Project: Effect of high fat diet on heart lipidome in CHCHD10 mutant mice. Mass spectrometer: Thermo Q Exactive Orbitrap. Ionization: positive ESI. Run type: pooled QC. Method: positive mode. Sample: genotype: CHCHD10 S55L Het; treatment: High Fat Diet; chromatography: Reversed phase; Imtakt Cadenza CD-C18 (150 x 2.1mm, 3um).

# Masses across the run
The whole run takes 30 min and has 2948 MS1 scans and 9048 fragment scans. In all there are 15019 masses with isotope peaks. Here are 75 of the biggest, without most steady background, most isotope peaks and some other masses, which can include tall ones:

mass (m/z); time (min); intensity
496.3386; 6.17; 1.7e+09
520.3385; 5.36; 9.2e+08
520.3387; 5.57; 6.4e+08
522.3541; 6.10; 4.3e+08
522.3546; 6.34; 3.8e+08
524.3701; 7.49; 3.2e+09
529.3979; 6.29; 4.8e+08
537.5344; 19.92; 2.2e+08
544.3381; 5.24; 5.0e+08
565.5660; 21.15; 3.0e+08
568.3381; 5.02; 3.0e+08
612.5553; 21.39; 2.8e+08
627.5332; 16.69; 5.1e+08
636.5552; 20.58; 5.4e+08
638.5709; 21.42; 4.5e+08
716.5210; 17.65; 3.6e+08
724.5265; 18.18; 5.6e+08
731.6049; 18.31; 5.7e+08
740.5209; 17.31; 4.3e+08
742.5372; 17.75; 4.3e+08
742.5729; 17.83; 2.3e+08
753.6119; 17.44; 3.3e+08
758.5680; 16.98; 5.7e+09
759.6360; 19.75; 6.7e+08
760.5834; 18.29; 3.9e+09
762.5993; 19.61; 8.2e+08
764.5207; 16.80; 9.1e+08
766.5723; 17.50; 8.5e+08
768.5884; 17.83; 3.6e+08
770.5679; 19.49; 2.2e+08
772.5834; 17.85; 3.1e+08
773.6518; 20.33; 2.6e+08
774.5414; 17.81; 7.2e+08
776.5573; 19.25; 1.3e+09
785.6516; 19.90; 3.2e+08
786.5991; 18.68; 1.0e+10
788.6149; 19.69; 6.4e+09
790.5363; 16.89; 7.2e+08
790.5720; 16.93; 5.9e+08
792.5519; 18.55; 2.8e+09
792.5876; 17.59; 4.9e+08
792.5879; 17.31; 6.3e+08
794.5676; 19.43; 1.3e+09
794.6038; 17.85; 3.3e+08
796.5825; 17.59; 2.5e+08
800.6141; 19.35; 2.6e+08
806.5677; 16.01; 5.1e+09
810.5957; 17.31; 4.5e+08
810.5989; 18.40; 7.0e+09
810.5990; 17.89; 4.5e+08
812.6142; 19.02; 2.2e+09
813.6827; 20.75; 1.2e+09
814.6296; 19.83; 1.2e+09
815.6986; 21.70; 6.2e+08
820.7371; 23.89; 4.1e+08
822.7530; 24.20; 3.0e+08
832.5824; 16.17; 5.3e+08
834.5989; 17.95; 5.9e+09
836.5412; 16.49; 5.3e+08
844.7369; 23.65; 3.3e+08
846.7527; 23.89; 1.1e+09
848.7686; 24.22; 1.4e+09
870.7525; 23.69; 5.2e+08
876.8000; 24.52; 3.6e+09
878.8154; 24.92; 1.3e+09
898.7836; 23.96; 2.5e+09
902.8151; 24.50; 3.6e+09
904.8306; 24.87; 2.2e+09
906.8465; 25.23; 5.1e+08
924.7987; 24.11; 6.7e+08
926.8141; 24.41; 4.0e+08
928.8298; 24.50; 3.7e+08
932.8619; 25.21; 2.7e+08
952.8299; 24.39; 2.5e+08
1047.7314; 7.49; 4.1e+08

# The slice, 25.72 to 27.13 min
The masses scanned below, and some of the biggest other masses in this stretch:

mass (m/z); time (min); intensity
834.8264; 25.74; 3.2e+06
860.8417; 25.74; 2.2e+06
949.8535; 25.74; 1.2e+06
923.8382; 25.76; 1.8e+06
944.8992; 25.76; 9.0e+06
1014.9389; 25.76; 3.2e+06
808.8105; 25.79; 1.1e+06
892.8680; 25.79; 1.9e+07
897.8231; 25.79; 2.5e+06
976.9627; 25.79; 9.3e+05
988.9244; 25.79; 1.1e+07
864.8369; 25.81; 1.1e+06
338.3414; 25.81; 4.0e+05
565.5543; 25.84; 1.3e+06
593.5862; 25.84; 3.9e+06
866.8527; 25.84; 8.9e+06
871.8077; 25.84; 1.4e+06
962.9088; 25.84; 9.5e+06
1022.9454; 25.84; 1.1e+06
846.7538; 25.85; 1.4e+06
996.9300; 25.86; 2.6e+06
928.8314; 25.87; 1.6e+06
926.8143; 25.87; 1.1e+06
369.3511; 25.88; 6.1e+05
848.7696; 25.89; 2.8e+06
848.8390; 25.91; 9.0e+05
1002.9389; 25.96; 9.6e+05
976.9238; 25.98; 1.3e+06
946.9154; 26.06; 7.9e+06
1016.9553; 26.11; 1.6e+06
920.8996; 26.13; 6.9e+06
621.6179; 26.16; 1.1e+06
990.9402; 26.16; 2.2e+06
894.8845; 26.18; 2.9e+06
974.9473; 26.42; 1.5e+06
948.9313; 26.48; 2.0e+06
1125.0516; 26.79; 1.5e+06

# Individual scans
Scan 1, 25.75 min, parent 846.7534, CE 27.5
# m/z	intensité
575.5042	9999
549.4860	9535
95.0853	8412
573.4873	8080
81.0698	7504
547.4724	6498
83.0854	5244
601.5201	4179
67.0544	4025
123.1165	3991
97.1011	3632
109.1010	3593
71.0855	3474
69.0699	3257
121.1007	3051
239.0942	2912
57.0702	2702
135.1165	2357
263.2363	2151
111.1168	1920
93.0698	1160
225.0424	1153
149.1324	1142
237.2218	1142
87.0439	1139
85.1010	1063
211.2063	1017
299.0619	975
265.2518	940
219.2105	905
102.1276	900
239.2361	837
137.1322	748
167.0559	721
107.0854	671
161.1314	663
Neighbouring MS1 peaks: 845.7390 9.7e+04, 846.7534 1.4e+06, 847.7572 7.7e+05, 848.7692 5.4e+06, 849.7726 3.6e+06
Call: Ion formula C53H100NO6+; adduct and structure open.
Peak formulas, by exact mass: m/z 601.5201 C39H69O4+; m/z 575.5042 C37H67O4+; m/z 573.4873 C37H65O4+; m/z 549.4860 C35H65O4+; m/z 547.4724 C35H63O4+; m/z 265.2518 C18H33O+; m/z 263.2363 C18H31O+; m/z 239.2361 C16H31O+; m/z 237.2218 C16H29O+; m/z 219.2105 C16H27+; m/z 211.2063 C14H27O+; m/z 161.1314 C12H17+; m/z 149.1324 C11H17+; m/z 137.1322 C10H17+; m/z 135.1165 C10H15+; m/z 123.1165 C9H15+; m/z 121.1007 C9H13+; m/z 111.1168 C8H15+; m/z 109.1010 C8H13+; m/z 107.0854 C8H11+; m/z 97.1011 C7H13+; m/z 95.0853 C7H11+; m/z 93.0698 C7H9+; m/z 87.0439 C4H7O2+; m/z 85.1010 C6H13+; m/z 83.0854 C6H11+; m/z 81.0698 C6H9+; m/z 71.0855 C5H11+; m/z 69.0699 C5H9+; m/z 67.0544 C5H7+; m/z 57.0702 C4H9+

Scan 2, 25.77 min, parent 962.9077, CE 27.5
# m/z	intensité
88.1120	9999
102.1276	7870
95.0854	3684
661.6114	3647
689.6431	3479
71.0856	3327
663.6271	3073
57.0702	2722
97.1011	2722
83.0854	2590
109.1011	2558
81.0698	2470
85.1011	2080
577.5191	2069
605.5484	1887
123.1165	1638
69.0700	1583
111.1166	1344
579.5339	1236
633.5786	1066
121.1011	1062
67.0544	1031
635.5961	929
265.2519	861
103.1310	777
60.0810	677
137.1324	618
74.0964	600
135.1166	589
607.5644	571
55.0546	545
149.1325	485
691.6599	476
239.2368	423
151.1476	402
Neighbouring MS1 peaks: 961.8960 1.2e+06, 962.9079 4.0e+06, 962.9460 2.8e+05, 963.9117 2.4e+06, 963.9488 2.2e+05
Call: Ion formula C61H120NO6+; adduct and structure open.
Peak formulas, by exact mass: m/z 691.6599 C45H87O4+; m/z 689.6431 C45H85O4+; m/z 663.6271 C43H83O4+; m/z 661.6114 C43H81O4+; m/z 635.5961 C41H79O4+; m/z 633.5786 C41H77O4+; m/z 607.5644 C39H75O4+; m/z 605.5484 C39H73O4+; m/z 579.5339 C37H71O4+; m/z 577.5191 C37H69O4+; m/z 265.2519 C18H33O+; m/z 239.2368 C16H31O+; m/z 151.1476 C11H19+; m/z 149.1325 C11H17+; m/z 137.1324 C10H17+; m/z 135.1166 C10H15+; m/z 123.1165 C9H15+; m/z 121.1011 C9H13+; m/z 111.1166 C8H15+; m/z 109.1011 C8H13+; m/z 97.1011 C7H13+; m/z 95.0854 C7H11+; m/z 85.1011 C6H13+; m/z 83.0854 C6H11+; m/z 81.0698 C6H9+; m/z 71.0856 C5H11+; m/z 69.0700 C5H9+; m/z 67.0544 C5H7+; m/z 57.0702 C4H9+; m/z 55.0546 C4H7+

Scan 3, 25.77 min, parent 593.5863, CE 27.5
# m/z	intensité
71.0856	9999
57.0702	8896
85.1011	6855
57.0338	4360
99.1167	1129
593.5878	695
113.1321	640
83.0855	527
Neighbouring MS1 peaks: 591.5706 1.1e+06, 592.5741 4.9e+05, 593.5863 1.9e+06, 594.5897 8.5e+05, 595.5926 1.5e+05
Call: Formula only (level 4): ion C39H77O3+; adduct uncertain.
Peak formulas, by exact mass: m/z 593.5878 precursor; m/z 113.1321 C8H17+; m/z 99.1167 C7H15+; m/z 85.1011 C6H13+; m/z 83.0855 C6H11+; m/z 71.0856 C5H11+; m/z 57.0702 C4H9+; m/z 57.0338 C3H5O+

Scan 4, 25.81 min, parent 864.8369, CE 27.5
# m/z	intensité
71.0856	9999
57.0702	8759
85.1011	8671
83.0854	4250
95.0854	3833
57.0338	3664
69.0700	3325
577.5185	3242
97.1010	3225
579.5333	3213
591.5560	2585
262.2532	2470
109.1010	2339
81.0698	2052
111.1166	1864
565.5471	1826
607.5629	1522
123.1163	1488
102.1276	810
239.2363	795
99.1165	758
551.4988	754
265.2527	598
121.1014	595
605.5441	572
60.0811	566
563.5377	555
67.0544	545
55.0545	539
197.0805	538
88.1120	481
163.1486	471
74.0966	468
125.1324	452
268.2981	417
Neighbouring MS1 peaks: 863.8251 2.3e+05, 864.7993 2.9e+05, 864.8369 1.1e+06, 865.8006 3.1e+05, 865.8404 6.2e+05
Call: Ion formula C55H110NO5+; adduct and structure open.
Peak formulas, by exact mass: m/z 607.5629 C39H75O4+; m/z 579.5333 C37H71O4+; m/z 563.5377 C37H71O3+; m/z 265.2527 C18H33O+; m/z 262.2532 C18H32N+; m/z 239.2363 C16H31O+; m/z 197.0805 C10H13O4+; m/z 163.1486 C12H19+; m/z 125.1324 C9H17+; m/z 123.1163 C9H15+; m/z 121.1014 C9H13+; m/z 111.1166 C8H15+; m/z 109.1010 C8H13+; m/z 99.1165 C7H15+; m/z 97.1010 C7H13+; m/z 95.0854 C7H11+; m/z 85.1011 C6H13+; m/z 83.0854 C6H11+; m/z 81.0698 C6H9+; m/z 71.0856 C5H11+; m/z 69.0700 C5H9+; m/z 67.0544 C5H7+; m/z 57.0702 C4H9+; m/z 57.0338 C3H5O+; m/z 55.0545 C4H7+

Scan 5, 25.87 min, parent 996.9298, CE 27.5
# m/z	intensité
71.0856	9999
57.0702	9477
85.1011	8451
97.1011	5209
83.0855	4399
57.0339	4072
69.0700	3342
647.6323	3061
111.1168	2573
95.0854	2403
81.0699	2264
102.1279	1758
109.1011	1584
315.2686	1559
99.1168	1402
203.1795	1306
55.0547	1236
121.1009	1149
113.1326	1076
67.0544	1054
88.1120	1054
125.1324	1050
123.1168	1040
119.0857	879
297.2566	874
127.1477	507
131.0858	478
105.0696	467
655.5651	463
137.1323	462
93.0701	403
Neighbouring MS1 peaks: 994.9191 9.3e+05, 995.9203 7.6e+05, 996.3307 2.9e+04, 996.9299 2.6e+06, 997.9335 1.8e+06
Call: Ion formula C65H122NO5+; adduct and structure open. This ion alone may not settle the call.
Peak formulas, by exact mass: m/z 655.5651 C43H75O4+; m/z 647.6323 C43H83O3+; m/z 315.2686 C22H35O+; m/z 297.2566 C22H33+; m/z 203.1795 C15H23+; m/z 137.1323 C10H17+; m/z 131.0858 C10H11+; m/z 127.1477 C9H19+; m/z 125.1324 C9H17+; m/z 123.1168 C9H15+; m/z 121.1009 C9H13+; m/z 119.0857 C9H11+; m/z 113.1326 C8H17+; m/z 111.1168 C8H15+; m/z 109.1011 C8H13+; m/z 105.0696 C8H9+; m/z 102.1279 C6H16N+; m/z 99.1168 C7H15+; m/z 97.1011 C7H13+; m/z 95.0854 C7H11+; m/z 93.0701 C7H9+; m/z 88.1120 C5H14N+; m/z 85.1011 C6H13+; m/z 83.0855 C6H11+; m/z 81.0699 C6H9+; m/z 71.0856 C5H11+; m/z 69.0700 C5H9+; m/z 67.0544 C5H7+; m/z 57.0702 C4H9+; m/z 57.0339 C3H5O+; m/z 55.0547 C4H7+

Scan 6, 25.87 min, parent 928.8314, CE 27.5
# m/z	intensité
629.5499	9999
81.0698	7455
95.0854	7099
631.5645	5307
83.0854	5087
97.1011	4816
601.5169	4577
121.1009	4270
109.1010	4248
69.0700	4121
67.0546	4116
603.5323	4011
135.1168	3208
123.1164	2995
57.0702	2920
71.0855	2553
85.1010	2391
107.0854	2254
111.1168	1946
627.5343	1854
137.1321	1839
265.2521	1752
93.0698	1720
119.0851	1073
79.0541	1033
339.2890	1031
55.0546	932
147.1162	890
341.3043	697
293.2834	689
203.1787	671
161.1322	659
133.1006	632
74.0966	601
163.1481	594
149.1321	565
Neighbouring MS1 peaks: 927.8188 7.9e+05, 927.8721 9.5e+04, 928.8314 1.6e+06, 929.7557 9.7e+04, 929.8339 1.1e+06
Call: Level 3: TG 56:4 | C59H106O6 | [M+NH4]+.
Peak formulas, by exact mass: m/z 631.5645 C41H75O4+; m/z 629.5499 C41H73O4+; m/z 627.5343 C41H71O4+; m/z 603.5323 C39H71O4+; m/z 601.5169 C39H69O4+; m/z 341.3043 C21H41O3+; m/z 339.2890 C21H39O3+; m/z 293.2834 C20H37O+; m/z 265.2521 C18H33O+; m/z 203.1787 C15H23+; m/z 163.1481 C12H19+; m/z 161.1322 C12H17+; m/z 149.1321 C11H17+; m/z 147.1162 C11H15+; m/z 137.1321 C10H17+; m/z 135.1168 C10H15+; m/z 133.1006 C10H13+; m/z 123.1164 C9H15+; m/z 121.1009 C9H13+; m/z 119.0851 C9H11+; m/z 111.1168 C8H15+; m/z 109.1010 C8H13+; m/z 107.0854 C8H11+; m/z 97.1011 C7H13+; m/z 95.0854 C7H11+; m/z 93.0698 C7H9+; m/z 85.1010 C6H13+; m/z 83.0854 C6H11+; m/z 81.0698 C6H9+; m/z 79.0541 C6H7+; m/z 74.0966 C4H12N+; m/z 71.0855 C5H11+; m/z 69.0700 C5H9+; m/z 67.0546 C5H7+; m/z 57.0702 C4H9+; m/z 55.0546 C4H7+

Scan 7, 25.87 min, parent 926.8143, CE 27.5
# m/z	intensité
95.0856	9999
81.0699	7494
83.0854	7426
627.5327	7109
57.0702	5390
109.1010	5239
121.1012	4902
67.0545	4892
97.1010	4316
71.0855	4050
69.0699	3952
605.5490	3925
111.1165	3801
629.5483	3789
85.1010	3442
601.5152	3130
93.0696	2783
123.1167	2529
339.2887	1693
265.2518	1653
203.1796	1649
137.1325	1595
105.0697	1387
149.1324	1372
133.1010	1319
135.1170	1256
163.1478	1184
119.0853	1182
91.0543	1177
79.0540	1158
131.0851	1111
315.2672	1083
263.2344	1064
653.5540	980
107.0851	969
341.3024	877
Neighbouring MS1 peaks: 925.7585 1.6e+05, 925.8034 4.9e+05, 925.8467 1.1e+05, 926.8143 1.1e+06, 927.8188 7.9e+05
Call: Level 3: TG 56:5 | C59H104O6 | [M+NH4]+.
Peak formulas, by exact mass: m/z 629.5483 C41H73O4+; m/z 627.5327 C41H71O4+; m/z 605.5490 C39H73O4+; m/z 339.2887 C21H39O3+; m/z 315.2672 C22H35O+; m/z 265.2518 C18H33O+; m/z 203.1796 C15H23+; m/z 163.1478 C12H19+; m/z 149.1324 C11H17+; m/z 137.1325 C10H17+; m/z 135.1170 C10H15+; m/z 133.1010 C10H13+; m/z 131.0851 C10H11+; m/z 123.1167 C9H15+; m/z 121.1012 C9H13+; m/z 119.0853 C9H11+; m/z 111.1165 C8H15+; m/z 109.1010 C8H13+; m/z 107.0851 C8H11+; m/z 105.0697 C8H9+; m/z 97.1010 C7H13+; m/z 95.0856 C7H11+; m/z 93.0696 C7H9+; m/z 91.0543 C7H7+; m/z 85.1010 C6H13+; m/z 83.0854 C6H11+; m/z 81.0699 C6H9+; m/z 79.0540 C6H7+; m/z 71.0855 C5H11+; m/z 69.0699 C5H9+; m/z 67.0545 C5H7+; m/z 57.0702 C4H9+

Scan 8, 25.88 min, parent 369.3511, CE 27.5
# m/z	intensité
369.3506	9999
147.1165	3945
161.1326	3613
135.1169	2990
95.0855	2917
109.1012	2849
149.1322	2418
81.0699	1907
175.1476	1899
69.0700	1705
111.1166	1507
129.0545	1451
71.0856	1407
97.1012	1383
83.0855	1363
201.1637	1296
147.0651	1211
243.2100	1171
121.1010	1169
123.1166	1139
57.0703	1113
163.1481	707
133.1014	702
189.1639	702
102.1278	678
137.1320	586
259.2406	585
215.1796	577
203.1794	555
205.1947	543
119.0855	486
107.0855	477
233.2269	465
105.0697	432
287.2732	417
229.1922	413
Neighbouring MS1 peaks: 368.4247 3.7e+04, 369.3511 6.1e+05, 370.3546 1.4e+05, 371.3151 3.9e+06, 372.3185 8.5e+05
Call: Ion formula C27H45+; adduct and structure open. Likely class: Steroids and steroid derivatives.
Peak formulas, by exact mass: m/z 369.3506 precursor; m/z 287.2732 C21H35+ (C6H10 lost); m/z 243.2100 C18H27+; m/z 233.2269 C17H29+; m/z 215.1796 C16H23+; m/z 205.1947 C15H25+; m/z 203.1794 C15H23+; m/z 201.1637 C15H21+; m/z 189.1639 C14H21+; m/z 175.1476 C13H19+; m/z 163.1481 C12H19+; m/z 161.1326 C12H17+; m/z 149.1322 C11H17+; m/z 147.1165 C11H15+; m/z 137.1320 C10H17+; m/z 135.1169 C10H15+; m/z 133.1014 C10H13+; m/z 123.1166 C9H15+; m/z 121.1010 C9H13+; m/z 119.0855 C9H11+; m/z 111.1166 C8H15+; m/z 109.1012 C8H13+; m/z 107.0855 C8H11+; m/z 105.0697 C8H9+; m/z 97.1012 C7H13+; m/z 95.0855 C7H11+; m/z 83.0855 C6H11+; m/z 81.0699 C6H9+; m/z 71.0856 C5H11+; m/z 69.0700 C5H9+; m/z 57.0703 C4H9+

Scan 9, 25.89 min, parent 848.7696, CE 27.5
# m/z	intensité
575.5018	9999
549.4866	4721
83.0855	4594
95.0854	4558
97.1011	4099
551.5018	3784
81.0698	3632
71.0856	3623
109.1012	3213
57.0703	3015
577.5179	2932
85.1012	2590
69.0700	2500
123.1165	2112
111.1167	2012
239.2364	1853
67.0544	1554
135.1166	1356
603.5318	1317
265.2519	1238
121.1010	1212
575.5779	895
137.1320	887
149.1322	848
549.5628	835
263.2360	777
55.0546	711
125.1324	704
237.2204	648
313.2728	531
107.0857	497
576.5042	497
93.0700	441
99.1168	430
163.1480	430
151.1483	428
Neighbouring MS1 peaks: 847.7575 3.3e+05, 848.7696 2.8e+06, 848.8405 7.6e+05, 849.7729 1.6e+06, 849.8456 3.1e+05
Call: triacylglycerol; TG 50:2; C53H98O6; [M+NH4]+.
Peak formulas, by exact mass: m/z 603.5318 C39H71O4+; m/z 577.5179 C37H69O4+; m/z 575.5018 C37H67O4+; m/z 551.5018 C35H67O4+; m/z 549.4866 C35H65O4+; m/z 313.2728 C19H37O3+; m/z 265.2519 C18H33O+; m/z 263.2360 C18H31O+; m/z 239.2364 C16H31O+; m/z 237.2204 C16H29O+; m/z 163.1480 C12H19+; m/z 151.1483 C11H19+; m/z 149.1322 C11H17+; m/z 137.1320 C10H17+; m/z 135.1166 C10H15+; m/z 125.1324 C9H17+; m/z 123.1165 C9H15+; m/z 121.1010 C9H13+; m/z 111.1167 C8H15+; m/z 109.1012 C8H13+; m/z 107.0857 C8H11+; m/z 99.1168 C7H15+; m/z 97.1011 C7H13+; m/z 95.0854 C7H11+; m/z 93.0700 C7H9+; m/z 85.1012 C6H13+; m/z 83.0855 C6H11+; m/z 81.0698 C6H9+; m/z 71.0856 C5H11+; m/z 69.0700 C5H9+; m/z 67.0544 C5H7+; m/z 57.0703 C4H9+; m/z 55.0546 C4H7+

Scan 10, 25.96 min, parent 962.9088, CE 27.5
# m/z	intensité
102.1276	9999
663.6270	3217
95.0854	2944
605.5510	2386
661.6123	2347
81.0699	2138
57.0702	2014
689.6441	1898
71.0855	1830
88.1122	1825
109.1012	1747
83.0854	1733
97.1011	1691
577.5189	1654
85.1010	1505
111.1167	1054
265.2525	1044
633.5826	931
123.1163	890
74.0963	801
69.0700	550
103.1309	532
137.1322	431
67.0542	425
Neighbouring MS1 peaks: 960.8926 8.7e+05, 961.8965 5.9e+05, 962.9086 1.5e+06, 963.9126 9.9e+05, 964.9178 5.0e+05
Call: Ion formula C61H120NO6+; adduct and structure open. Likely class: Glycerolipids.
Peak formulas, by exact mass: m/z 689.6441 C45H85O4+; m/z 663.6270 C43H83O4+; m/z 661.6123 C43H81O4+; m/z 633.5826 C41H77O4+; m/z 605.5510 C39H73O4+; m/z 577.5189 C37H69O4+; m/z 265.2525 C18H33O+; m/z 137.1322 C10H17+; m/z 123.1163 C9H15+; m/z 111.1167 C8H15+; m/z 109.1012 C8H13+; m/z 97.1011 C7H13+; m/z 95.0854 C7H11+; m/z 85.1010 C6H13+; m/z 83.0854 C6H11+; m/z 81.0699 C6H9+; m/z 71.0855 C5H11+; m/z 69.0700 C5H9+; m/z 67.0542 C5H7+; m/z 57.0702 C4H9+

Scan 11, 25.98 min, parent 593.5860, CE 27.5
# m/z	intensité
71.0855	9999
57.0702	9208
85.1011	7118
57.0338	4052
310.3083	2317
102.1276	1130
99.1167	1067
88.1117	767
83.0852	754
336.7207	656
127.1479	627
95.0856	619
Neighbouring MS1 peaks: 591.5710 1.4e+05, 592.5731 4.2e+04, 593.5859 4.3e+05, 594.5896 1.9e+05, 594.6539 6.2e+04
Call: Precursor ion composition C39H77O3+; no structure assigned.
Peak formulas, by exact mass: m/z 127.1479 C9H19+; m/z 99.1167 C7H15+; m/z 95.0856 C7H11+; m/z 85.1011 C6H13+; m/z 83.0852 C6H11+; m/z 71.0855 C5H11+; m/z 57.0702 C4H9+; m/z 57.0338 C3H5O+

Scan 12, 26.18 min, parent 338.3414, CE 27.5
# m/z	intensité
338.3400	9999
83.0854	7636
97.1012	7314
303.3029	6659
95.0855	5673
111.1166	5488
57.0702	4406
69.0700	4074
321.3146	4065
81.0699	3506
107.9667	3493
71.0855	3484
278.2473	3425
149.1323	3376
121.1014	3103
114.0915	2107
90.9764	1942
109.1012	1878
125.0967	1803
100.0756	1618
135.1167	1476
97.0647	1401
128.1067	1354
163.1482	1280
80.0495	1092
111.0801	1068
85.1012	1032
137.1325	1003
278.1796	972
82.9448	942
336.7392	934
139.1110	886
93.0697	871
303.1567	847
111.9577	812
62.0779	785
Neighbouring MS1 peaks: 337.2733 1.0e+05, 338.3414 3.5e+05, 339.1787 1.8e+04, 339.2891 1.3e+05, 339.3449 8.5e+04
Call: Lipid FA 22:1 amide (C22H43NO, [M+H]+); chains and positions are not fixed.
Peak formulas, by exact mass: m/z 338.3400 precursor; m/z 321.3146 C22H41O+ (NH3 lost); m/z 163.1482 C12H19+; m/z 149.1323 C11H17+; m/z 139.1110 C9H15O+; m/z 137.1325 C10H17+; m/z 135.1167 C10H15+; m/z 128.1067 C7H14NO+; m/z 125.0967 C8H13O+; m/z 121.1014 C9H13+; m/z 114.0915 C6H12NO+; m/z 111.1166 C8H15+; m/z 111.0801 C7H11O+; m/z 109.1012 C8H13+; m/z 100.0756 C5H10NO+; m/z 97.1012 C7H13+; m/z 97.0647 C6H9O+; m/z 95.0855 C7H11+; m/z 93.0697 C7H9+; m/z 85.1012 C6H13+; m/z 83.0854 C6H11+; m/z 81.0699 C6H9+; m/z 80.0495 C5H6N+; m/z 71.0855 C5H11+; m/z 69.0700 C5H9+; m/z 57.0702 C4H9+

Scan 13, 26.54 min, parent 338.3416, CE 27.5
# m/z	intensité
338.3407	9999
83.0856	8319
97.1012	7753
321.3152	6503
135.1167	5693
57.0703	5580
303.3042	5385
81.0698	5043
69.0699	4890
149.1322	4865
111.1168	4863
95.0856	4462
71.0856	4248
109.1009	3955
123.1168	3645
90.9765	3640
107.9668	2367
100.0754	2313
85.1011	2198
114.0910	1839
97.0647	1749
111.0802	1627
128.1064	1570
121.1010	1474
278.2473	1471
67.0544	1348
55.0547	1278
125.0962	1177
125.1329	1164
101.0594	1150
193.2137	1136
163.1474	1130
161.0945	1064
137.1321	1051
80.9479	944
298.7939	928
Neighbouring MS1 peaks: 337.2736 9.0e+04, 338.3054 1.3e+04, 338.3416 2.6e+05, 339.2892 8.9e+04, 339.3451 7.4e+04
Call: Likely formula C22H43NO ([M+H]+, ion C22H44NO+).
Peak formulas, by exact mass: m/z 338.3407 precursor; m/z 321.3152 C22H41O+ (NH3 lost); m/z 303.3042 C22H39+ (H2O + NH3 lost); m/z 163.1474 C12H19+; m/z 149.1322 C11H17+; m/z 137.1321 C10H17+; m/z 135.1167 C10H15+; m/z 128.1064 C7H14NO+; m/z 125.1329 C9H17+; m/z 125.0962 C8H13O+; m/z 123.1168 C9H15+; m/z 121.1010 C9H13+; m/z 114.0910 C6H12NO+; m/z 111.1168 C8H15+; m/z 111.0802 C7H11O+; m/z 109.1009 C8H13+; m/z 100.0754 C5H10NO+; m/z 97.1012 C7H13+; m/z 97.0647 C6H9O+; m/z 95.0856 C7H11+; m/z 85.1011 C6H13+; m/z 83.0856 C6H11+; m/z 81.0698 C6H9+; m/z 71.0856 C5H11+; m/z 69.0699 C5H9+; m/z 67.0544 C5H7+; m/z 57.0703 C4H9+; m/z 55.0547 C4H7+

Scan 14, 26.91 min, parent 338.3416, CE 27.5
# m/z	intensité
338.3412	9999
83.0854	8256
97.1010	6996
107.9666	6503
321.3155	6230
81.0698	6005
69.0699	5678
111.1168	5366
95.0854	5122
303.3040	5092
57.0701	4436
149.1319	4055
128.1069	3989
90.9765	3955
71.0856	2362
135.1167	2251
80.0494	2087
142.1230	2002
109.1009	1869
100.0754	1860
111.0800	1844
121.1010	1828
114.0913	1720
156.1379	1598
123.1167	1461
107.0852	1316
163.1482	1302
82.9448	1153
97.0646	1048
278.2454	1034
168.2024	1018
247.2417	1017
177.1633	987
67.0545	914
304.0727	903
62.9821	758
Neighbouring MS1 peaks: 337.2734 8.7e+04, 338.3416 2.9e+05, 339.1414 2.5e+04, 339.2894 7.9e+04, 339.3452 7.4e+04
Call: Lipid FA 22:1 amide (C22H43NO, [M+H]+); chains and positions are not fixed.
Peak formulas, by exact mass: m/z 338.3412 precursor; m/z 321.3155 C22H41O+ (NH3 lost); m/z 303.3040 C22H39+ (H2O + NH3 lost); m/z 177.1633 C13H21+; m/z 163.1482 C12H19+; m/z 156.1379 C9H18NO+; m/z 149.1319 C11H17+; m/z 142.1230 C8H16NO+; m/z 135.1167 C10H15+; m/z 128.1069 C7H14NO+; m/z 123.1167 C9H15+; m/z 121.1010 C9H13+; m/z 114.0913 C6H12NO+; m/z 111.1168 C8H15+; m/z 111.0800 C7H11O+; m/z 109.1009 C8H13+; m/z 107.0852 C8H11+; m/z 100.0754 C5H10NO+; m/z 97.1010 C7H13+; m/z 97.0646 C6H9O+; m/z 95.0854 C7H11+; m/z 83.0854 C6H11+; m/z 81.0698 C6H9+; m/z 80.0494 C5H6N+; m/z 71.0856 C5H11+; m/z 69.0699 C5H9+; m/z 67.0545 C5H7+; m/z 57.0701 C4H9+

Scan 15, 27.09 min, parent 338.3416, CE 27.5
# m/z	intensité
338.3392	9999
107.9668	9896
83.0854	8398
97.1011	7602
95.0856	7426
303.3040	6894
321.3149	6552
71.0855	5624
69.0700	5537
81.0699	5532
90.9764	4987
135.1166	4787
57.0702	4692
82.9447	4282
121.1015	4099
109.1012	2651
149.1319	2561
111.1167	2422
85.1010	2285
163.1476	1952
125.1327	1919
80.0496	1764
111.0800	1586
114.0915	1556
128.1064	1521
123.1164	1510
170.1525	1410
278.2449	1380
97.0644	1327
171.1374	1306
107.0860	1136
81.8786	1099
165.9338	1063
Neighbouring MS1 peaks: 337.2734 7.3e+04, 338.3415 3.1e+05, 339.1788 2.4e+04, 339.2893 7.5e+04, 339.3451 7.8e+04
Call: Tentatively the lipid FA 22:1 amide (C22H43NO, [M+H]+).
Peak formulas, by exact mass: m/z 338.3392 precursor; m/z 321.3149 C22H41O+ (NH3 lost); m/z 303.3040 C22H39+ (H2O + NH3 lost); m/z 163.1476 C12H19+; m/z 149.1319 C11H17+; m/z 135.1166 C10H15+; m/z 128.1064 C7H14NO+; m/z 125.1327 C9H17+; m/z 123.1164 C9H15+; m/z 121.1015 C9H13+; m/z 114.0915 C6H12NO+; m/z 111.1167 C8H15+; m/z 111.0800 C7H11O+; m/z 109.1012 C8H13+; m/z 107.0860 C8H11+; m/z 97.1011 C7H13+; m/z 97.0644 C6H9O+; m/z 95.0856 C7H11+; m/z 85.1010 C6H13+; m/z 83.0854 C6H11+; m/z 81.0699 C6H9+; m/z 80.0496 C5H6N+; m/z 71.0855 C5H11+; m/z 69.0700 C5H9+; m/z 57.0702 C4H9+

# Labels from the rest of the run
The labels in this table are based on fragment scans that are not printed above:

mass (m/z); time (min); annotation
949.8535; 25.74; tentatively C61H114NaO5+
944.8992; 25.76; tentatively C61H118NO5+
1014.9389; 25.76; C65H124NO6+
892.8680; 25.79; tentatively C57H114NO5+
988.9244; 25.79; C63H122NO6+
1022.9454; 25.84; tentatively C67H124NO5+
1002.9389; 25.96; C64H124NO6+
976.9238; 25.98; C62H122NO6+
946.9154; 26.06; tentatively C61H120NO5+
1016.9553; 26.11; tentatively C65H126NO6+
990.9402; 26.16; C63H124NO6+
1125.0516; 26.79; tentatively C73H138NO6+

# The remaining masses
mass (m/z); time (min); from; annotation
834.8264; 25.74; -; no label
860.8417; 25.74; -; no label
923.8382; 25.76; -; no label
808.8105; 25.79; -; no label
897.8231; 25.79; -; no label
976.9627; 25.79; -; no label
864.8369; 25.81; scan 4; C55H110NO5+
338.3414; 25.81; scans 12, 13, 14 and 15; FA 22:1 amide, C22H43NO [M+H]+, usually a lab contaminant
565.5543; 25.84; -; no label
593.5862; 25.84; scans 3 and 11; C39H77O3+
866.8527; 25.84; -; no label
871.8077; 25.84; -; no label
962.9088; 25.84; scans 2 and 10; C61H120NO6+
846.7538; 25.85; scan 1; C53H100NO6+
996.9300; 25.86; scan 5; probably C65H122NO5+
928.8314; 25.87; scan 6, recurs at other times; TG 56:4, C59H106O6 [M+NH4]+ (perhaps background, or a peak's tail)
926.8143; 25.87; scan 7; TG 56:5, C59H104O6 [M+NH4]+
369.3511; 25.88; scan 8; C27H45+
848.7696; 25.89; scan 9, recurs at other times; TG 50:2, C53H98O6 [M+NH4]+ (perhaps background, or a peak's tail)
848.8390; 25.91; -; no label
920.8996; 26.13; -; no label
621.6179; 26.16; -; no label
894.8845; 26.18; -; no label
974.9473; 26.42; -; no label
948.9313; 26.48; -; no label